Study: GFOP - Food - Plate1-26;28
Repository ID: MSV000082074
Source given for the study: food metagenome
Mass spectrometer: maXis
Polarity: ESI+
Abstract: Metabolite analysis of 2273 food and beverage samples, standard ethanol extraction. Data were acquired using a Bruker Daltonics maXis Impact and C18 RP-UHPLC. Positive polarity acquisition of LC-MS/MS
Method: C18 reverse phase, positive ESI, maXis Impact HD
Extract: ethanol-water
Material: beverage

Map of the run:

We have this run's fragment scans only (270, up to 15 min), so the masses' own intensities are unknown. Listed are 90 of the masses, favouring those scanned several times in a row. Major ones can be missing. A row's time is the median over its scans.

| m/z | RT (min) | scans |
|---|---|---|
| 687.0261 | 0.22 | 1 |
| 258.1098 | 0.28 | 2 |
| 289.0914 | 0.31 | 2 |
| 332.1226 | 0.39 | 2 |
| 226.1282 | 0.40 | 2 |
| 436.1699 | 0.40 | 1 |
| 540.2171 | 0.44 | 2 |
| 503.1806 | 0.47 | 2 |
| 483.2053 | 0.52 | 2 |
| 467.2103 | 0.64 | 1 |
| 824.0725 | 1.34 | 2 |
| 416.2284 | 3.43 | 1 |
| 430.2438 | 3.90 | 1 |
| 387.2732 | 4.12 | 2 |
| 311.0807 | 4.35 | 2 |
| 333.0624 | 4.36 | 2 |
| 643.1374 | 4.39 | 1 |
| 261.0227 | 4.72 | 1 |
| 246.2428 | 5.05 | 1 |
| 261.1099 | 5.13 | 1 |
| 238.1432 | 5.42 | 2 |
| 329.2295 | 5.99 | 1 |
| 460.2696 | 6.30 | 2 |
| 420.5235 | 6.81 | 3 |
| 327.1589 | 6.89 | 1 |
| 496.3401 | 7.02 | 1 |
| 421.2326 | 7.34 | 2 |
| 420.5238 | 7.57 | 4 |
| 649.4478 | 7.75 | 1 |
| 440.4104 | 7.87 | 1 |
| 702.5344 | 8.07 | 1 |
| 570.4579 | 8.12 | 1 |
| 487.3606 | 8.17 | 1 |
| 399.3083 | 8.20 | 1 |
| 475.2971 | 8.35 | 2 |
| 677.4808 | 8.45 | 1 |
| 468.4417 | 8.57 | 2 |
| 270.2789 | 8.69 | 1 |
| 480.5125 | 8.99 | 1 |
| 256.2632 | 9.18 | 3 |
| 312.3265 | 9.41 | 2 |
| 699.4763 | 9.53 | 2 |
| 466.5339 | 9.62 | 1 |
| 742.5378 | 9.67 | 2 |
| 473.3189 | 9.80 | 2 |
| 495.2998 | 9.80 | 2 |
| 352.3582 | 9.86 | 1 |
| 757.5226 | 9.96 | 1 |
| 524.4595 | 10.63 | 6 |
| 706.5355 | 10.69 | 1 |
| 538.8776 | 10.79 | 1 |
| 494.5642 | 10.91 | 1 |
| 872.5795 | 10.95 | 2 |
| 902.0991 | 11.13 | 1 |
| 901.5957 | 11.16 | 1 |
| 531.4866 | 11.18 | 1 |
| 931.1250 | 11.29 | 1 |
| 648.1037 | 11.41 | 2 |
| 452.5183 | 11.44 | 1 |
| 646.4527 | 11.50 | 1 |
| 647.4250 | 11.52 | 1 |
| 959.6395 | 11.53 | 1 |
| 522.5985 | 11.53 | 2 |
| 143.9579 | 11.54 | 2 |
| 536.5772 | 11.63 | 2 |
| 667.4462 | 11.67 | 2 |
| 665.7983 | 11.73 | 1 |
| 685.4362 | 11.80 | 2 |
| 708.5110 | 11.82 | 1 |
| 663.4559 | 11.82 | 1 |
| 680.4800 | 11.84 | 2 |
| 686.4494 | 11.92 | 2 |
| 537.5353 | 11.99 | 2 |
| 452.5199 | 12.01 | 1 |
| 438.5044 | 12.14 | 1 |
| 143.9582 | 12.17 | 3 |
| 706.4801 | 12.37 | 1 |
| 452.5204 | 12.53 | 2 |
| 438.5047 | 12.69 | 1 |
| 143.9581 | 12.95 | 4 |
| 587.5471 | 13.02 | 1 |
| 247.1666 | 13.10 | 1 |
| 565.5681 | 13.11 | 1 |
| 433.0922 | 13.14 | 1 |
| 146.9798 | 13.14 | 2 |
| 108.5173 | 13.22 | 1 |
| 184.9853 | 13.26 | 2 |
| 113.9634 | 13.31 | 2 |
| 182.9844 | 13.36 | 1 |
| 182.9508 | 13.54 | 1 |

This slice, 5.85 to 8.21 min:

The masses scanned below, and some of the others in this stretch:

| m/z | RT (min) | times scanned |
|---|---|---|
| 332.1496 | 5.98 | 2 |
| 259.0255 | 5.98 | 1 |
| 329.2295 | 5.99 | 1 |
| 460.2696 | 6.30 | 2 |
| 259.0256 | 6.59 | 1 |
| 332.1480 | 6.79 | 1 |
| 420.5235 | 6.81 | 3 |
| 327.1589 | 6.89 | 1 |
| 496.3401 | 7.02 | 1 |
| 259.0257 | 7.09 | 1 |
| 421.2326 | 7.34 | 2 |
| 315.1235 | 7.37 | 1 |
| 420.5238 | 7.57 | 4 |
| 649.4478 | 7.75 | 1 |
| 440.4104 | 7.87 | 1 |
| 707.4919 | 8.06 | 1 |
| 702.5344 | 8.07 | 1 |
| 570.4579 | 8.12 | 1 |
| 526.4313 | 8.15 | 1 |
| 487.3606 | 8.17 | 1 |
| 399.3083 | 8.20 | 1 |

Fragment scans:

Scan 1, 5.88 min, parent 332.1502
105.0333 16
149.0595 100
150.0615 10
[M+NH4]+ of C18H18O5; best candidate, uncertain: Diethylene glycol dibenzoate, O=C(OCCOCCOC(=O)c1ccccc1)c1ccccc1. Likely class: Benzene and substituted derivatives.
Ranked candidates for C18H18O5 [M+NH4]+:
- Diethylene glycol dibenzoate, O=C(OCCOCCOC(=O)c1ccccc1)c1ccccc1, p=0.51
- other, p=0.49
Assigned peaks:
- 105.0333: C7H5O+
- 149.0595: C9H9O2+

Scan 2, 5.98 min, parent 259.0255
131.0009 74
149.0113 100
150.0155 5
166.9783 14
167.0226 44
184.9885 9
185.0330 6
Reads as metal adduct ion.

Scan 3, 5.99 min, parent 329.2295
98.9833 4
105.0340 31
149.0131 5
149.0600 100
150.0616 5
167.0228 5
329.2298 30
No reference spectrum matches. No formula scored well.

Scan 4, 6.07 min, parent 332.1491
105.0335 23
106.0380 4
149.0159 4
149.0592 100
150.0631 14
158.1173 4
[M+NH4]+ of C18H18O5; best candidate, uncertain: Diethylene glycol dibenzoate, O=C(OCCOCCOC(=O)c1ccccc1)c1ccccc1. Likely class: Benzene and substituted derivatives.
Ranked candidates for C18H18O5 [M+NH4]+:
- Diethylene glycol dibenzoate, O=C(OCCOCCOC(=O)c1ccccc1)c1ccccc1, p=0.51
- other, p=0.49
Assigned peaks:
- 105.0335: C7H5O+
- 149.0592: C9H9O2+

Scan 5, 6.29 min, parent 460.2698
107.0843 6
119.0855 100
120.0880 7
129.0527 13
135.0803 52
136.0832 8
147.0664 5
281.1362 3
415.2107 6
Ion formula probably C26H38NO6+. A better scan would help confirm this.
Assigned peaks:
- 119.0855: C9H11+
- 135.0803: C9H11O+
- 415.2107: C24H31O6+ (loss of C2H7N)

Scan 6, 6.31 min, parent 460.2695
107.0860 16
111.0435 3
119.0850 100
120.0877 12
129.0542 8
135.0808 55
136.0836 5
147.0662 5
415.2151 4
Ion formula probably C26H38NO6+. A better scan would help confirm this.
Assigned peaks:
- 107.0860: C8H11+
- 119.0850: C9H11+
- 129.0542: C6H9O3+
- 135.0808: C9H11O+
- 147.0662: C6H11O4+

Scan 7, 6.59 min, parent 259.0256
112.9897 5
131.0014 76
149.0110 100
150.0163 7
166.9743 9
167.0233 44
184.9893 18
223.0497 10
Reads as metal adduct ion.

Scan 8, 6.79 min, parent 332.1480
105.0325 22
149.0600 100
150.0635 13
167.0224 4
[M+NH4]+ of C18H18O5; best candidate, uncertain: Diethylene glycol dibenzoate, O=C(OCCOCCOC(=O)c1ccccc1)c1ccccc1. Likely class: Benzene and substituted derivatives.
Ranked candidates for C18H18O5 [M+NH4]+:
- Diethylene glycol dibenzoate, O=C(OCCOCCOC(=O)c1ccccc1)c1ccccc1, p=0.51
- other, p=0.49
Assigned peaks:
- 105.0325: C7H5O+
- 149.0600: C9H9O2+

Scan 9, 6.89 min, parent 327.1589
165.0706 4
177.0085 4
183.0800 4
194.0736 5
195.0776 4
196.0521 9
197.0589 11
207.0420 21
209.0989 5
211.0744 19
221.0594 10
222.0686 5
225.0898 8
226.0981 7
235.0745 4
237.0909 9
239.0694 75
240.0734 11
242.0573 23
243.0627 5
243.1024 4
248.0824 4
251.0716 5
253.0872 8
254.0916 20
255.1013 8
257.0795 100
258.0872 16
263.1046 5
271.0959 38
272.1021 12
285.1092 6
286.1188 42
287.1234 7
C20H23O4+; most likely C20H22O4 as [M+H]+. No structure assigned.
Assigned peaks:
- 165.0706: C13H9+
- 183.0800: C13H11O+
- 197.0589: C13H9O2+
- 211.0744: C14H11O2+
- 225.0898: C15H13O2+
- 237.0909: C16H13O2+ (loss of C4H10O2)
- 239.0694: C15H11O3+ (loss of C5H12O)
- 242.0573: C14H10O4+•
- 243.1024: C15H15O3+ (loss of C5H8O)
- 253.0872: C16H13O3+ (loss of C4H10O)
- 255.1013: C16H15O3+ (loss of C4H8O)
- 257.0795: C15H13O4+ (loss of C5H10)
- 258.0872: C15H14O4+•
- 271.0959: C16H15O4+ (loss of C4H8)
- 286.1188: C17H18O4+•

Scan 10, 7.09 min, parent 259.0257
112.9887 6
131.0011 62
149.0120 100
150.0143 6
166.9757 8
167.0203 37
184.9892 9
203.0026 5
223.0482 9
Reads as metal adduct ion.

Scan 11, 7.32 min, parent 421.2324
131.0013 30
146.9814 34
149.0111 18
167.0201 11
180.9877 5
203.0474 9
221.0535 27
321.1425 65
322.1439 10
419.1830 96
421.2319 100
Best structure, with high confidence: Tri(butoxyethyl)phosphate, CCCCOCCOP(=O)(OCCOCCCC)OCCOCCCC (C18H39O7P, [M+Na]+). Likely class: Organic phosphoric acids and derivatives.
Ranked candidates for C18H39O7P [M+Na]+:
- Tri(butoxyethyl)phosphate, CCCCOCCOP(=O)(OCCOCCCC)OCCOCCCC, p=0.91
- other, p=0.09
Assigned peaks:
- 146.9814: C2H5NaO4P+
- 180.9877: C2H7NaO6P+
- 221.0535: C6H15NaO5P+
- 321.1425: C12H27NaO6P+
- 421.2319: C18H39NaO7P+ (precursor)

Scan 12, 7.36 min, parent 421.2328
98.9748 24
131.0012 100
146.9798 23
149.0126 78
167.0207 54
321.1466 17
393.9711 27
[M+Na]+ of C18H39O7P, probably Tri(butoxyethyl)phosphate, CCCCOCCOP(=O)(OCCOCCCC)OCCOCCCC. Likely class: Organic phosphoric acids and derivatives. A better scan would help confirm this.
Ranked candidates for C18H39O7P [M+Na]+:
- Tri(butoxyethyl)phosphate, CCCCOCCOP(=O)(OCCOCCCC)OCCOCCCC, p=0.85
- other, p=0.15

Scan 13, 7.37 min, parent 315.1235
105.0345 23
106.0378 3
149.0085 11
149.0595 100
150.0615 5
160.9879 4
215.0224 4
Likely Diethylene glycol dibenzoate, O=C(OCCOCCOC(=O)c1ccccc1)c1ccccc1 or a close isomer (C18H18O5, [M+H]+).
Ranked candidates for C18H18O5 [M+H]+:
- Diethylene glycol dibenzoate, O=C(OCCOCCOC(=O)c1ccccc1)c1ccccc1, p=0.42
- other, p=0.58
Assigned peaks:
- 105.0345: C7H5O+
- 149.0595: C9H9O2+

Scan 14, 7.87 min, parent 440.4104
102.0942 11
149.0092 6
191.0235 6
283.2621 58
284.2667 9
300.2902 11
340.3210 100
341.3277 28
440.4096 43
C27H54NO3+; most likely C27H53NO3 as [M+H]+. No structure assigned.
Ranked candidates for C27H53NO3 [M+H]+:
- CCCCCCCCCCCCCCCC(=O)OCCN1C(C)(C)CC(O)CC1(C)C (in silico), p=0.20
- other, p=0.80
Assigned peaks:
- 283.2621: C18H35O2+
- 300.2902: C18H38NO2+
- 340.3210: C21H42NO2+
- 440.4096: C27H54NO3+ (precursor)

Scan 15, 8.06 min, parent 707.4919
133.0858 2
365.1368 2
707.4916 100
Ion formula probably C35H72NaO12+. This ion alone may not settle the call.

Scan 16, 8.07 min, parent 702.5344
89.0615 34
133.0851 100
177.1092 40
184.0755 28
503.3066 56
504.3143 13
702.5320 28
Ion formula probably C35H76NO12+.
Assigned peaks:
- 133.0851: C6H13O3+
- 184.0755: C12H10NO+
- 503.3066: C22H47O12+
- 702.5320: C35H76NO12+ (precursor)

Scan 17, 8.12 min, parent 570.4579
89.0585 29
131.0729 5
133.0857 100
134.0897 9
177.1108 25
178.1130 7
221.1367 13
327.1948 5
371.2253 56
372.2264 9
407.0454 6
Ion formula probably C29H64NO9+. A better scan would help confirm this.
Assigned peaks:
- 133.0857: C6H13O3+
- 371.2253: C16H35O9+

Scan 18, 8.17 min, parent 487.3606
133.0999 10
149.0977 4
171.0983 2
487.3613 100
Composition C25H52NaO7+; not identified further. This ion alone may not settle the call.

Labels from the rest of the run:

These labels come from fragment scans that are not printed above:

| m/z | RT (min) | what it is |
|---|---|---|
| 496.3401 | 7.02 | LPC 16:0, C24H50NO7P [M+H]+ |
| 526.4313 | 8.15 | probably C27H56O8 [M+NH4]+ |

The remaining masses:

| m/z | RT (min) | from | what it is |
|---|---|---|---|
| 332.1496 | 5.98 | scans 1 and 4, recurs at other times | tentatively Diethylene glycol dibenzoate, C18H18O5 [M+NH4]+, usually a lab contaminant (perhaps background, or a peak's tail) |
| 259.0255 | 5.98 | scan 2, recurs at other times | probably a metal adduct ion (perhaps background, or a peak's tail) |
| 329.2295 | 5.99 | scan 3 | unknown |
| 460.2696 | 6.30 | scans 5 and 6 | tentatively C26H38NO6+ |
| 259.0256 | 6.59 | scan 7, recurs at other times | probably a metal adduct ion (perhaps background, or a peak's tail) |
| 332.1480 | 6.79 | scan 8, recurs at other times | tentatively Diethylene glycol dibenzoate, C18H18O5 [M+NH4]+, usually a lab contaminant (perhaps background, or a peak's tail) |
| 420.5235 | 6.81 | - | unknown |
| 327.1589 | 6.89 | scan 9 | probably C20H22O4 [M+H]+ |
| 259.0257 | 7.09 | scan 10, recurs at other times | probably a metal adduct ion (perhaps background, or a peak's tail) |
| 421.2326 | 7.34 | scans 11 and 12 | Tri(butoxyethyl)phosphate, C18H39O7P [M+Na]+, usually a lab contaminant |
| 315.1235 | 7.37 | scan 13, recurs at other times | likely Diethylene glycol dibenzoate or an isomer, C18H18O5 [M+H]+, usually a lab contaminant (perhaps background, or a peak's tail) |
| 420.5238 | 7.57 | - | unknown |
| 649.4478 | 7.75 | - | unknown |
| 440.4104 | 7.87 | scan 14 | probably C27H53NO3 [M+H]+ |
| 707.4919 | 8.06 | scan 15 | tentatively C35H72NaO12+ |
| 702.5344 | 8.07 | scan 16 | tentatively C35H76NO12+ |
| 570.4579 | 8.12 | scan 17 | tentatively C29H64NO9+ |
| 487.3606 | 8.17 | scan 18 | probably C25H52NaO7+ |
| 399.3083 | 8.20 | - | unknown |